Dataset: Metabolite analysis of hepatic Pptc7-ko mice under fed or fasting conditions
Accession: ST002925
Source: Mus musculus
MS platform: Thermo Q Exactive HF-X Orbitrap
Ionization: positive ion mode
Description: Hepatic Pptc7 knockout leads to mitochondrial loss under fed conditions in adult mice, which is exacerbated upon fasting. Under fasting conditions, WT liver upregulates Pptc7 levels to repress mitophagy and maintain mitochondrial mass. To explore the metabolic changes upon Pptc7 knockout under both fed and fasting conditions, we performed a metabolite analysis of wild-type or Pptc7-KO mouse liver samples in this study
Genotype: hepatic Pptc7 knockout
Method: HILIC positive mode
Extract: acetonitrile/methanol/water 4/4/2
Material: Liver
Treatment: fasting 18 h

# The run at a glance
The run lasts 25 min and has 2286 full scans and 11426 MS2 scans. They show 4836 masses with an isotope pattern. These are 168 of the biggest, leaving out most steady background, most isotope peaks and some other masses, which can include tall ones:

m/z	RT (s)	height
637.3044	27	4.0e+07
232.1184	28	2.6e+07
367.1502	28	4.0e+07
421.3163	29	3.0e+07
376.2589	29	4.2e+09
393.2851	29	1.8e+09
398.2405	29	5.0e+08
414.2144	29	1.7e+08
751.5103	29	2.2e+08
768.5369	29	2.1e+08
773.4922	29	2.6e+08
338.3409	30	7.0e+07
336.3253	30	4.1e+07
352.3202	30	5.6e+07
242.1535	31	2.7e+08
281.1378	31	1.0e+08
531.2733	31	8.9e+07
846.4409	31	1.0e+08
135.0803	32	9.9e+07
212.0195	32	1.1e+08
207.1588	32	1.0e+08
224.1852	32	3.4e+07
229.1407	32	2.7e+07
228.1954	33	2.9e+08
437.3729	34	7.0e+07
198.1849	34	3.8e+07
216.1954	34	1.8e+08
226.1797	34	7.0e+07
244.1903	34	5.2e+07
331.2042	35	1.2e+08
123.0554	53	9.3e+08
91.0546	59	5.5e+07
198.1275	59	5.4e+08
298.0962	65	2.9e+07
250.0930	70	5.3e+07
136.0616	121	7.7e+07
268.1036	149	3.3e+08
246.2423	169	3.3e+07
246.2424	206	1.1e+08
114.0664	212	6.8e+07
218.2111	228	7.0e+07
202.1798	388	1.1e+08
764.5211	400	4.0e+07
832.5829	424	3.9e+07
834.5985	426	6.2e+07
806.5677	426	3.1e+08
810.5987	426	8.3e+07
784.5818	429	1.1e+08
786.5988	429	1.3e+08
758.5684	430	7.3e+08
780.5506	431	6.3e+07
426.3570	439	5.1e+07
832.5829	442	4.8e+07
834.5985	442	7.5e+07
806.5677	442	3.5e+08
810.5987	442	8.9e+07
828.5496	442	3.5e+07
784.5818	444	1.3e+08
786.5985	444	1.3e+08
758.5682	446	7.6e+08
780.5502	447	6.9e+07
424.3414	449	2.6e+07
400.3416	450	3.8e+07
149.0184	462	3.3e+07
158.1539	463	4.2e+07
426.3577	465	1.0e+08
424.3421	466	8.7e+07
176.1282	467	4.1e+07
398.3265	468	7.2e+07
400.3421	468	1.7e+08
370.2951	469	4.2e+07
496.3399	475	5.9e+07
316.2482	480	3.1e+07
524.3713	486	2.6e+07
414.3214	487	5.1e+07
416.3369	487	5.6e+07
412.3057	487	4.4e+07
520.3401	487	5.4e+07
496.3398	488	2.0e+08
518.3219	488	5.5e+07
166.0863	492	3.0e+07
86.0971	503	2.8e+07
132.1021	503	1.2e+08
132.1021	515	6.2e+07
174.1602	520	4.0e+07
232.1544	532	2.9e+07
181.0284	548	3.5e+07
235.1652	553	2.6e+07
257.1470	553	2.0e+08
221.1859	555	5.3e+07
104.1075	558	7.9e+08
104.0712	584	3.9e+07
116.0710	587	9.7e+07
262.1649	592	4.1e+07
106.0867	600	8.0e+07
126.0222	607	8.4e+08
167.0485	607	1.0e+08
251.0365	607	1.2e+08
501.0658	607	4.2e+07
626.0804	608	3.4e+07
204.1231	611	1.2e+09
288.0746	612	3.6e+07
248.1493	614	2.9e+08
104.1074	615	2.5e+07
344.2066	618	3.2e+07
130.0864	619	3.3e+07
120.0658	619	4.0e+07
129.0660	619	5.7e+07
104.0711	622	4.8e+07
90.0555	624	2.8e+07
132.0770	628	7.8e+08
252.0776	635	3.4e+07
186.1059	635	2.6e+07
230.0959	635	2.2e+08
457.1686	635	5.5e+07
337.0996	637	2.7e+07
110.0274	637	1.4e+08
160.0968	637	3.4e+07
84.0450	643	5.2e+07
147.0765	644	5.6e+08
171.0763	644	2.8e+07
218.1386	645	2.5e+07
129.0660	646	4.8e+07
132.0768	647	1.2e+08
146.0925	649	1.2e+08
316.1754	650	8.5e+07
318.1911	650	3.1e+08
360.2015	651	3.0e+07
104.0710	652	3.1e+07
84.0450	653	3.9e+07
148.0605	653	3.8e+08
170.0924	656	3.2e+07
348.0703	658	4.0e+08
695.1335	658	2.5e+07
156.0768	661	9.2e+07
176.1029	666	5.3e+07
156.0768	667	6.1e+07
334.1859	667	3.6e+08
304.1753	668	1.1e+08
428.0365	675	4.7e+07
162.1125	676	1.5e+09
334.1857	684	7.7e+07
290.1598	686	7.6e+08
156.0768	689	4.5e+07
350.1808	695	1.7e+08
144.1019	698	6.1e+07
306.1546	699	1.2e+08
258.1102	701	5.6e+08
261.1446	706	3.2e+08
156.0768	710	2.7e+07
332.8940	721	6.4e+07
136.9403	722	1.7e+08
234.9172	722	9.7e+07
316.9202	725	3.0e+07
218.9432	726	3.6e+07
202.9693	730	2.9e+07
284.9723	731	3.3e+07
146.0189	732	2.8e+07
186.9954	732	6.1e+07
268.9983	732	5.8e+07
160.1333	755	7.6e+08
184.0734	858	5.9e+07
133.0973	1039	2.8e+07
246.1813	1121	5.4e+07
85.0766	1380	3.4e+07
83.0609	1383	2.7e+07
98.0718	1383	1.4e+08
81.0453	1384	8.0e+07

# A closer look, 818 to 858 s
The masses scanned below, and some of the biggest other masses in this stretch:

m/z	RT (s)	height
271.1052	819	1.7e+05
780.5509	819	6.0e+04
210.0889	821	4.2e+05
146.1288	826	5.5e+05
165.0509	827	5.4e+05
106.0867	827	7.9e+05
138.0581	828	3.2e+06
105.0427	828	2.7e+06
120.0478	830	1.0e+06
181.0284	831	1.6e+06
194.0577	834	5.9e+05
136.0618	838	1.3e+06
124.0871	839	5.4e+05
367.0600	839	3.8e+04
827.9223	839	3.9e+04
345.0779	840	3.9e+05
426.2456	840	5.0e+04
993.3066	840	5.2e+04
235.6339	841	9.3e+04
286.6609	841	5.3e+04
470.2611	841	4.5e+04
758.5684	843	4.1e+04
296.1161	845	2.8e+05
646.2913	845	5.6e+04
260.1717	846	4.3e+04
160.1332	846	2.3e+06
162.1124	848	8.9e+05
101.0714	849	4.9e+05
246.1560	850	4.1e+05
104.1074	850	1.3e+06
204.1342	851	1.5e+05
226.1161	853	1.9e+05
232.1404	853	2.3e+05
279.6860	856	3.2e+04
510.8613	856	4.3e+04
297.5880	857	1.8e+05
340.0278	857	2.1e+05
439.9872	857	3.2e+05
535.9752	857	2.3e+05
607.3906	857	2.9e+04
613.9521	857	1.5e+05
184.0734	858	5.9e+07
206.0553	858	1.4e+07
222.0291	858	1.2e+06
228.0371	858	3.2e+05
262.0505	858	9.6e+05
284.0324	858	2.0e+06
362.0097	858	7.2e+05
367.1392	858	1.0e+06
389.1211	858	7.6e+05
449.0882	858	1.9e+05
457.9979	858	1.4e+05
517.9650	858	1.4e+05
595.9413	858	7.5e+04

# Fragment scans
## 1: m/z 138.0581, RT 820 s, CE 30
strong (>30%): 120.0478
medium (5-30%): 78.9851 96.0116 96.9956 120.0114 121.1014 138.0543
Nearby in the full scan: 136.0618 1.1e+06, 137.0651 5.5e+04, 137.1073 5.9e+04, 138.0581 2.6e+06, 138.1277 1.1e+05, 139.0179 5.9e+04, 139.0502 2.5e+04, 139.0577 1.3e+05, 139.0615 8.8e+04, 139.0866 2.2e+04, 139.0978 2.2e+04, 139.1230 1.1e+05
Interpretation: Precursor loses H2O to 120.0478. Tentative formulas, best first: C4H12NO2S+ 0.76. If right, neutral C4H11NO2S, [M+H]+. Assuming C4H12NO2S+: fragments: 120.0478 C4H10NOS+, 96.0116 CH6NO2S+, 78.9851 CH3O2S+.

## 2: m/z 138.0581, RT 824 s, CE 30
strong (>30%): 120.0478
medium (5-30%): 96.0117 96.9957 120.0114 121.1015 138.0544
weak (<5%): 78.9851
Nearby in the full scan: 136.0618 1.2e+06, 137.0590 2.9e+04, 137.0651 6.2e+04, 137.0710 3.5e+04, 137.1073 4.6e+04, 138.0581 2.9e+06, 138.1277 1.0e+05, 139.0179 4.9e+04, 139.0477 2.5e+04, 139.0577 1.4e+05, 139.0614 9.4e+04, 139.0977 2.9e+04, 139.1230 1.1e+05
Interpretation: Precursor loses H2O to 120.0478. Tentative formulas, best first: C4H12NO2S+ 0.76. If right, neutral C4H11NO2S, [M+H]+. Assuming C4H12NO2S+: fragments: 120.0478 C4H10NOS+, 96.0117 CH6NO2S+, 78.9851 CH3O2S+.

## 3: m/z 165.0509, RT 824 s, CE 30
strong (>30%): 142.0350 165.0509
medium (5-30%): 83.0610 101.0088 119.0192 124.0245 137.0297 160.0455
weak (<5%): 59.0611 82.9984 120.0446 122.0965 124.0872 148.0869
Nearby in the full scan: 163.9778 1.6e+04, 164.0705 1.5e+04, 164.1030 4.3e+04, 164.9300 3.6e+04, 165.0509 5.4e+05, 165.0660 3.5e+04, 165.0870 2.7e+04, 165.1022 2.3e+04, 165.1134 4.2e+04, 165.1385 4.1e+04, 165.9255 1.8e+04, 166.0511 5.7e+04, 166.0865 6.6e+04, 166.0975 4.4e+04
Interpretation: Reads as magnesium adduct ion (MgC6H9N2O2+).

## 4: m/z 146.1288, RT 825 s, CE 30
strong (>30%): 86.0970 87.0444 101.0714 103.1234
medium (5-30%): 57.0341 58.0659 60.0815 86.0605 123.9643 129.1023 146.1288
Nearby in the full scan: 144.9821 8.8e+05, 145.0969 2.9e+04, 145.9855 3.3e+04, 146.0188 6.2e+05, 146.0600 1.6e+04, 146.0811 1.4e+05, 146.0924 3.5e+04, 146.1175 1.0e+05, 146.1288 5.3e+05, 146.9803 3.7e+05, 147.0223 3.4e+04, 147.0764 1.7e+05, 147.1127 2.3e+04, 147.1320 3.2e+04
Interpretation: Ion formula probably C6H16N3O+. The spectrum may be mixed.
Peak assignments:
  57.0341 C3H5O+ (loss of C3H11N3)
  58.0659 C3H8N+ (loss of C3H8N2O)
  60.0815 C3H10N+ (loss of C3H6N2O)
  86.0605 C4H8NO+ (loss of C2H8N2)
  86.0970 C5H12N+ (loss of CH4N2O)
  101.0714 C4H9N2O+ (loss of C2H7N)
  103.1234 C5H15N2+ (loss of HNCO)
  129.1023 C6H13N2O+ (loss of NH3)
  146.1288 C6H16N3O+ (precursor)
Structure candidates for C6H15N3O [M+H]+, most likely first:
  3-(dimethylamino)propylurea, CN(C)CCCNC(N)=O 0.39
  1-(ethylamino)propylurea, CCNC(CC)NC(N)=O 0.08
  3-(ethylamino)propylurea, CCNCCCNC(N)=O 0.05
  none of these 0.48

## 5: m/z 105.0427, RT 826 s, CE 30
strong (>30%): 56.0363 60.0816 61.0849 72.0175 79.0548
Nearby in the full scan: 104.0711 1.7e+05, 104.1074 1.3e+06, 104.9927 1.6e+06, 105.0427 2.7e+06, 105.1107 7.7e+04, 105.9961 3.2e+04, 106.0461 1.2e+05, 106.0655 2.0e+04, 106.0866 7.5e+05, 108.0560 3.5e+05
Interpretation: Ion formula probably C4H6N2Na+. This ion alone may not settle the call.

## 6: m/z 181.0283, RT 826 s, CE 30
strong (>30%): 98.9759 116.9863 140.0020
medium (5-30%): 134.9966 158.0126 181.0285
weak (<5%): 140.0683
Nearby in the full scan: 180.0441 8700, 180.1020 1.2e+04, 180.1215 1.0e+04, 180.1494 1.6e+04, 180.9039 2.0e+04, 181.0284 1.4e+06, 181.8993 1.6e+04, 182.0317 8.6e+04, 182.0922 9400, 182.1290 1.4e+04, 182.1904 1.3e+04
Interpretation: Reads as calcium adduct ion (CaC6H9N2O2+).

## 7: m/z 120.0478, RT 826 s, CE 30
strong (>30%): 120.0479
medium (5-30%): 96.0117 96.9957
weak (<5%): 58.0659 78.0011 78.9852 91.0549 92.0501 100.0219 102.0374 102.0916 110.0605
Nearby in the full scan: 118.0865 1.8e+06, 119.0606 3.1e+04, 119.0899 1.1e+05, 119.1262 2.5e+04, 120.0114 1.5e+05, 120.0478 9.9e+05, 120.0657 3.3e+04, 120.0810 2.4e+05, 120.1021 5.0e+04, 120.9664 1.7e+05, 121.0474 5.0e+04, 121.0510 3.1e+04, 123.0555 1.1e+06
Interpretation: Precursor loses H2O to 102.0374.

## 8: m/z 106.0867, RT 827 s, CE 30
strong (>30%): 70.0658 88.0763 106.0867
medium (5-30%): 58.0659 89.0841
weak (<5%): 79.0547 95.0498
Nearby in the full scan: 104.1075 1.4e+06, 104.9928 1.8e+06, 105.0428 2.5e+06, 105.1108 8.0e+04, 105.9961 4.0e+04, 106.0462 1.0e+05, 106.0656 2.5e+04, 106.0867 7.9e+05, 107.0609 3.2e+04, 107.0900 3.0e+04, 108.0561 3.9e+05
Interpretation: Tentatively Diethanolamine, OCCNCCO (C4H11NO2, [M+H]+).
Peak assignments:
  58.0659 C3H8N+ (loss of CH4O2)
  70.0658 C4H8N+ (loss of 2 H2O)
  88.0763 C4H10NO+ (loss of H2O)
  106.0867 C4H12NO2+ (precursor)
Structure candidates for C4H11NO2 [M+H]+, most likely first:
  Diethanolamine, OCCNCCO 0.62
  none of these 0.38

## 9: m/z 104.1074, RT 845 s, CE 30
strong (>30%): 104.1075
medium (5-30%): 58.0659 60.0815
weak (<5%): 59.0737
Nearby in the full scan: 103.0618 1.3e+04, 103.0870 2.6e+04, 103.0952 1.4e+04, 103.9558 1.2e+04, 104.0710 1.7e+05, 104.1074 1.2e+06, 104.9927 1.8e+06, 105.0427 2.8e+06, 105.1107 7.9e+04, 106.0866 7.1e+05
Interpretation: Choline, C[N+](C)(C)CCO; C5H14NO, [M]+. No standard was run. Likely class: Organonitrogen compounds.
Peak assignments:
  58.0659 C3H8N+ dimethyliminium
  60.0815 C3H10N+ protonated trimethylamine
  104.1075 C5H14NO+ (precursor)
Structure candidates for C5H14NO [M]+, most likely first:
  Choline, C[N+](C)(C)CCO 0.93
  none of these 0.07

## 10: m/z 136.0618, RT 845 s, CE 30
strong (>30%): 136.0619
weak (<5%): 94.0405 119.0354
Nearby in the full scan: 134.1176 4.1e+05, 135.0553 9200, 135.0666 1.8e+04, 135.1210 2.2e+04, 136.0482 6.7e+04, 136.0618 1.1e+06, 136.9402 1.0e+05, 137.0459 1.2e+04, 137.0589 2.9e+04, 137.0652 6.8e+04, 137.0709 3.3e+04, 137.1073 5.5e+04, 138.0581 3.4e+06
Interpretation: Ion formula C5H6N5+; adduct and structure open.
Peak assignments:
  94.0405 C4H4N3+ (loss of CH2N2)
  119.0354 C5H3N4+ (loss of NH3)
  136.0619 C5H6N5+ (precursor)

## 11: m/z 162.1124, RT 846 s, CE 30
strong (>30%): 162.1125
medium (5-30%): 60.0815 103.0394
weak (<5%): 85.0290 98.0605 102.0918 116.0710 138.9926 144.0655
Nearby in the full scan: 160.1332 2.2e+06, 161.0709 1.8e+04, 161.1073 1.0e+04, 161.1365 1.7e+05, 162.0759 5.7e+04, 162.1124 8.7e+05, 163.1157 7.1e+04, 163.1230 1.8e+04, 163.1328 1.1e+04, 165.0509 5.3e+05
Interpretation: Ion formula C7H16NO3+; adduct and structure open.
Peak assignments:
  60.0815 C3H10N+ (loss of C4H6O3)
  85.0290 C4H5O2+
  98.0605 C5H8NO+
  102.0918 C5H12NO+ (loss of C2H4O2)
  103.0394 C4H7O3+ (loss of C3H9N)
  116.0710 C5H10NO2+ (loss of C2H6O)
  162.1125 C7H16NO3+ (precursor)

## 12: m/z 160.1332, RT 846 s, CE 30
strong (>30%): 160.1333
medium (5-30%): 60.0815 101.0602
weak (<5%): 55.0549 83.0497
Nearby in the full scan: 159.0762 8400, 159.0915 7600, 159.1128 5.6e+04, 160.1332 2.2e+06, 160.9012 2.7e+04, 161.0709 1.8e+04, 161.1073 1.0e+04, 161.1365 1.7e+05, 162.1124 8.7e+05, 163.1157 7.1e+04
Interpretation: Ion formula C8H18NO2+; adduct and structure open.
Peak assignments:
  55.0549 C4H7+ (loss of C4H11NO2)
  60.0815 C3H10N+ (loss of C5H8O2)
  83.0497 C5H7O+
  101.0602 C5H9O2+ (loss of C3H9N)
  160.1333 C8H18NO2+ (precursor)

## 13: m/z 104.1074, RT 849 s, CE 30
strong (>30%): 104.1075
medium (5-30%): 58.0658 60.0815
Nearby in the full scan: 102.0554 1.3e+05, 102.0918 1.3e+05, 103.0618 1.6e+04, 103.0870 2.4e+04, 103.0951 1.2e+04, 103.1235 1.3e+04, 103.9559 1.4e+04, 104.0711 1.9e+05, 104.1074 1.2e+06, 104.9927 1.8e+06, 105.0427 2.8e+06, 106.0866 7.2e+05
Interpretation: Choline, C[N+](C)(C)CCO; C5H14NO, [M]+. No standard was run. Likely class: Organonitrogen compounds.
Peak assignments:
  58.0658 C3H8N+ dimethyliminium
  60.0815 C3H10N+ protonated trimethylamine
  104.1075 C5H14NO+ (precursor)
Structure candidates for C5H14NO [M]+, most likely first:
  Choline, C[N+](C)(C)CCO 0.93
  none of these 0.07

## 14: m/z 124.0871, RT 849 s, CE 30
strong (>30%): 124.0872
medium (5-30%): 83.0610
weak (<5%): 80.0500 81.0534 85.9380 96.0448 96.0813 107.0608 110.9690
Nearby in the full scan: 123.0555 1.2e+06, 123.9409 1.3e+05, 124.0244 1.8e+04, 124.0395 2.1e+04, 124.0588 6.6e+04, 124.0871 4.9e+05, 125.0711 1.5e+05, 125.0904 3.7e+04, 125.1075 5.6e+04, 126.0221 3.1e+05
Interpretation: Ion formula C6H10N3+; adduct and structure open. Likely class: Diazines.
Peak assignments:
  80.0500 C5H6N+ (loss of CH4N2)
  83.0610 C4H7N2+ (loss of C2H3N)
  107.0608 C6H7N2+ (loss of NH3)
  124.0872 C6H10N3+ (precursor)

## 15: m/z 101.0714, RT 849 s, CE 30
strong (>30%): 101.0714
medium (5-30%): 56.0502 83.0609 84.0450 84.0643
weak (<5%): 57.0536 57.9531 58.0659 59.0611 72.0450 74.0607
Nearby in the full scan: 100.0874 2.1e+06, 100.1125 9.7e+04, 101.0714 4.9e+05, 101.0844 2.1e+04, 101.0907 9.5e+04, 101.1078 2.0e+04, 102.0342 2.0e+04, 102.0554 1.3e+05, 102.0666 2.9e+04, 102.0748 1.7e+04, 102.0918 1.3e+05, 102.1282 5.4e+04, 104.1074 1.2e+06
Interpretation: Ion formula C4H9N2O+; adduct and structure open.
Peak assignments:
  56.0502 C3H6N+ (loss of CH3NO)
  58.0659 C3H8N+ (loss of HNCO)
  59.0611 C2H7N2+ (loss of C2H2O)
  74.0607 C3H8NO+ (loss of HCN)
  83.0609 C4H7N2+ (loss of H2O)
  84.0450 C4H6NO+ (loss of NH3)
  101.0714 C4H9N2O+ (precursor)

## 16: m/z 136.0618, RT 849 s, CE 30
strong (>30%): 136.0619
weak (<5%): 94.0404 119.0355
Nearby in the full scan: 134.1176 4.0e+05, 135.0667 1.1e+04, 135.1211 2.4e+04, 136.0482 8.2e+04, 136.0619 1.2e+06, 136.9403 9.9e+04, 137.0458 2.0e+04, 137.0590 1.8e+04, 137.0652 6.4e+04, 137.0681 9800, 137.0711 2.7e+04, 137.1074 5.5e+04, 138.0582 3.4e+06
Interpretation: Ion formula C5H6N5+; adduct and structure open.
Peak assignments:
  94.0404 C4H4N3+ (loss of CH2N2)
  119.0355 C5H3N4+ (loss of NH3)
  136.0619 C5H6N5+ (precursor)

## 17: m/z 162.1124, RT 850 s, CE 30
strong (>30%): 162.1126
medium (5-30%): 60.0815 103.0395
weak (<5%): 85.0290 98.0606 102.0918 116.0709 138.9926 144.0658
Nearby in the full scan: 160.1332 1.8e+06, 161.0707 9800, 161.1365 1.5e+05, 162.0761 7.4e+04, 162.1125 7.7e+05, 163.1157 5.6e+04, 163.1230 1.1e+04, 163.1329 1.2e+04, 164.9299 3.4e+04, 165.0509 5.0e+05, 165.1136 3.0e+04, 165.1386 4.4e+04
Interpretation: Ion formula C7H16NO3+; adduct and structure open.
Peak assignments:
  60.0815 C3H10N+ (loss of C4H6O3)
  85.0290 C4H5O2+
  98.0606 C5H8NO+
  102.0918 C5H12NO+ (loss of C2H4O2)
  103.0395 C4H7O3+ (loss of C3H9N)
  116.0709 C5H10NO2+ (loss of C2H6O)
  162.1126 C7H16NO3+ (precursor)

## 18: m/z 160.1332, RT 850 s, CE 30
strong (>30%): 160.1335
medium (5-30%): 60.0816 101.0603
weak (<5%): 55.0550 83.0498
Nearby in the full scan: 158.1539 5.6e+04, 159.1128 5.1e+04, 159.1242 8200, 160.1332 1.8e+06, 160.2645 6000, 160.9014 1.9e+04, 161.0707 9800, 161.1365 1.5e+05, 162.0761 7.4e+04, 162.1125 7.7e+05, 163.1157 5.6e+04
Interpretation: Ion formula C8H18NO2+; adduct and structure open.
Peak assignments:
  55.0550 C4H7+ (loss of C4H11NO2)
  60.0816 C3H10N+ (loss of C5H8O2)
  83.0498 C5H7O+
  101.0603 C5H9O2+ (loss of C3H9N)
  160.1335 C8H18NO2+ (precursor)

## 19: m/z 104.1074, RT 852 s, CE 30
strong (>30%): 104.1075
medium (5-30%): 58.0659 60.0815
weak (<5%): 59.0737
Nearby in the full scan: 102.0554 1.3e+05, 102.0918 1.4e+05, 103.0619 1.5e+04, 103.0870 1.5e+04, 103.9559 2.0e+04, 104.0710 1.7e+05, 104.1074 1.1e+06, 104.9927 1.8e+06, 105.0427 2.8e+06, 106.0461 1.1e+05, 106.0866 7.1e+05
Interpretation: Choline, C[N+](C)(C)CCO; C5H14NO, [M]+. No standard was run. Likely class: Organonitrogen compounds.
Peak assignments:
  58.0659 C3H8N+ dimethyliminium
  60.0815 C3H10N+ protonated trimethylamine
  104.1075 C5H14NO+ (precursor)
Structure candidates for C5H14NO [M]+, most likely first:
  Choline, C[N+](C)(C)CCO 0.93
  none of these 0.07

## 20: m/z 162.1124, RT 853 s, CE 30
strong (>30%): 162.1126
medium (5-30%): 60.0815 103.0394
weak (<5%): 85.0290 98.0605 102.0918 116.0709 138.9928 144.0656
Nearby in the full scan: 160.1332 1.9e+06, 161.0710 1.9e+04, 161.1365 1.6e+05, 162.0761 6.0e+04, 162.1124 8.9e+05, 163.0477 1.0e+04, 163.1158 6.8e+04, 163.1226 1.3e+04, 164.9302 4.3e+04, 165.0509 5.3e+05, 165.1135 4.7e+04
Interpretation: Ion formula C7H16NO3+; adduct and structure open.
Peak assignments:
  60.0815 C3H10N+ (loss of C4H6O3)
  85.0290 C4H5O2+
  98.0605 C5H8NO+
  102.0918 C5H12NO+ (loss of C2H4O2)
  103.0394 C4H7O3+ (loss of C3H9N)
  116.0709 C5H10NO2+ (loss of C2H6O)
  162.1126 C7H16NO3+ (precursor)

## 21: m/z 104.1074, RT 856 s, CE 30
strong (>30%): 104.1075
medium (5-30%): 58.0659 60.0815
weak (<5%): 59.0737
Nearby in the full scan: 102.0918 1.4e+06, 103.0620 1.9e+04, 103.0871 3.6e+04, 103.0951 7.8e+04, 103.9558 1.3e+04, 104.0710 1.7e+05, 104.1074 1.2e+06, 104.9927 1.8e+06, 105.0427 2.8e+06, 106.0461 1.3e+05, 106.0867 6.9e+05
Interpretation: Choline, C[N+](C)(C)CCO; C5H14NO, [M]+. No standard was run. Likely class: Organonitrogen compounds.
Peak assignments:
  58.0659 C3H8N+ dimethyliminium
  60.0815 C3H10N+ protonated trimethylamine
  104.1075 C5H14NO+ (precursor)
Structure candidates for C5H14NO [M]+, most likely first:
  Choline, C[N+](C)(C)CCO 0.93
  none of these 0.07

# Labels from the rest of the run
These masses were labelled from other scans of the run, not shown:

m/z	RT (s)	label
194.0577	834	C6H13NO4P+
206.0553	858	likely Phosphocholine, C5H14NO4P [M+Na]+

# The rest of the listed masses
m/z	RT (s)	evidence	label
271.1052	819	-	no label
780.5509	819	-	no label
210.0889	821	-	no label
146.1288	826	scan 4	tentatively C6H16N3O+ (the spectrum may be mixed)
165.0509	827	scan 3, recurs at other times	probably a magnesium adduct ion (perhaps background, or a peak's tail)
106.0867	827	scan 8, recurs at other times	tentatively Diethanolamine, C4H11NO2 [M+H]+, usually a lab contaminant (perhaps background, or a peak's tail)
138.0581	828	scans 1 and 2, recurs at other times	no label (perhaps background, or a peak's tail)
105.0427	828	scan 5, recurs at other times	tentatively C4H6N2Na+ (perhaps background, or a peak's tail)
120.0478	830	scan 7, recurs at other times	no label (perhaps background, or a peak's tail)
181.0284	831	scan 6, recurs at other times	probably a calcium adduct ion (perhaps background, or a peak's tail)
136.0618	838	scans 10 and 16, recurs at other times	C5H6N5+ (perhaps background, or a peak's tail)
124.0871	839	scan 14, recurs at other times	C6H10N3+ (perhaps background, or a peak's tail)
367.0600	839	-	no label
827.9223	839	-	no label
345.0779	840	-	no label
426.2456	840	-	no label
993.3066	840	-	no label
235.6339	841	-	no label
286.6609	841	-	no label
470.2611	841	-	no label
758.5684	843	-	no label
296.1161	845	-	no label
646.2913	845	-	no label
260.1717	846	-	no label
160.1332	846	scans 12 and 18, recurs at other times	C8H18NO2+ (perhaps background, or a peak's tail)
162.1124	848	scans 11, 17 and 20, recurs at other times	C7H16NO3+ (perhaps background, or a peak's tail)
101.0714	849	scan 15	C4H9N2O+
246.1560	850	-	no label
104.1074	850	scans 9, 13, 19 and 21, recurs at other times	Choline, C5H14NO [M]+ (perhaps background, or a peak's tail)
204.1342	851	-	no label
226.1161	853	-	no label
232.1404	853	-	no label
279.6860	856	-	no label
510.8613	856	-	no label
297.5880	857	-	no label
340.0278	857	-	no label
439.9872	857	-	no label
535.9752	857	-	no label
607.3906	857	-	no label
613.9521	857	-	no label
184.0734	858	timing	probably [M+H]+ of the molecule that gives 206.0553 (likely Phosphocholine)
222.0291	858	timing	probably [M+K]+ of the molecule that gives 206.0553 (likely Phosphocholine)
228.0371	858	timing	probably [M+2Na-H]+ of the molecule that gives 206.0553 (likely Phosphocholine)
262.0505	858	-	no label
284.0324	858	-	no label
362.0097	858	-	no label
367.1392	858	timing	probably [2M+H]+ of the molecule that gives 206.0553 (likely Phosphocholine)
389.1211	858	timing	probably [2M+Na]+ of the molecule that gives 206.0553 (likely Phosphocholine)
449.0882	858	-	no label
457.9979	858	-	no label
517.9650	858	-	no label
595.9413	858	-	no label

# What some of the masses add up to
- At 858 s, 6 masses probably come from one molecule, likely Phosphocholine (C5H14NO4P): 206.0553 [M+Na]+, 184.0734 [M+H]+, 222.0291 [M+K]+, 228.0371 [M+2Na-H]+, 367.1392 [2M+H]+ and 389.1211 [2M+Na]+.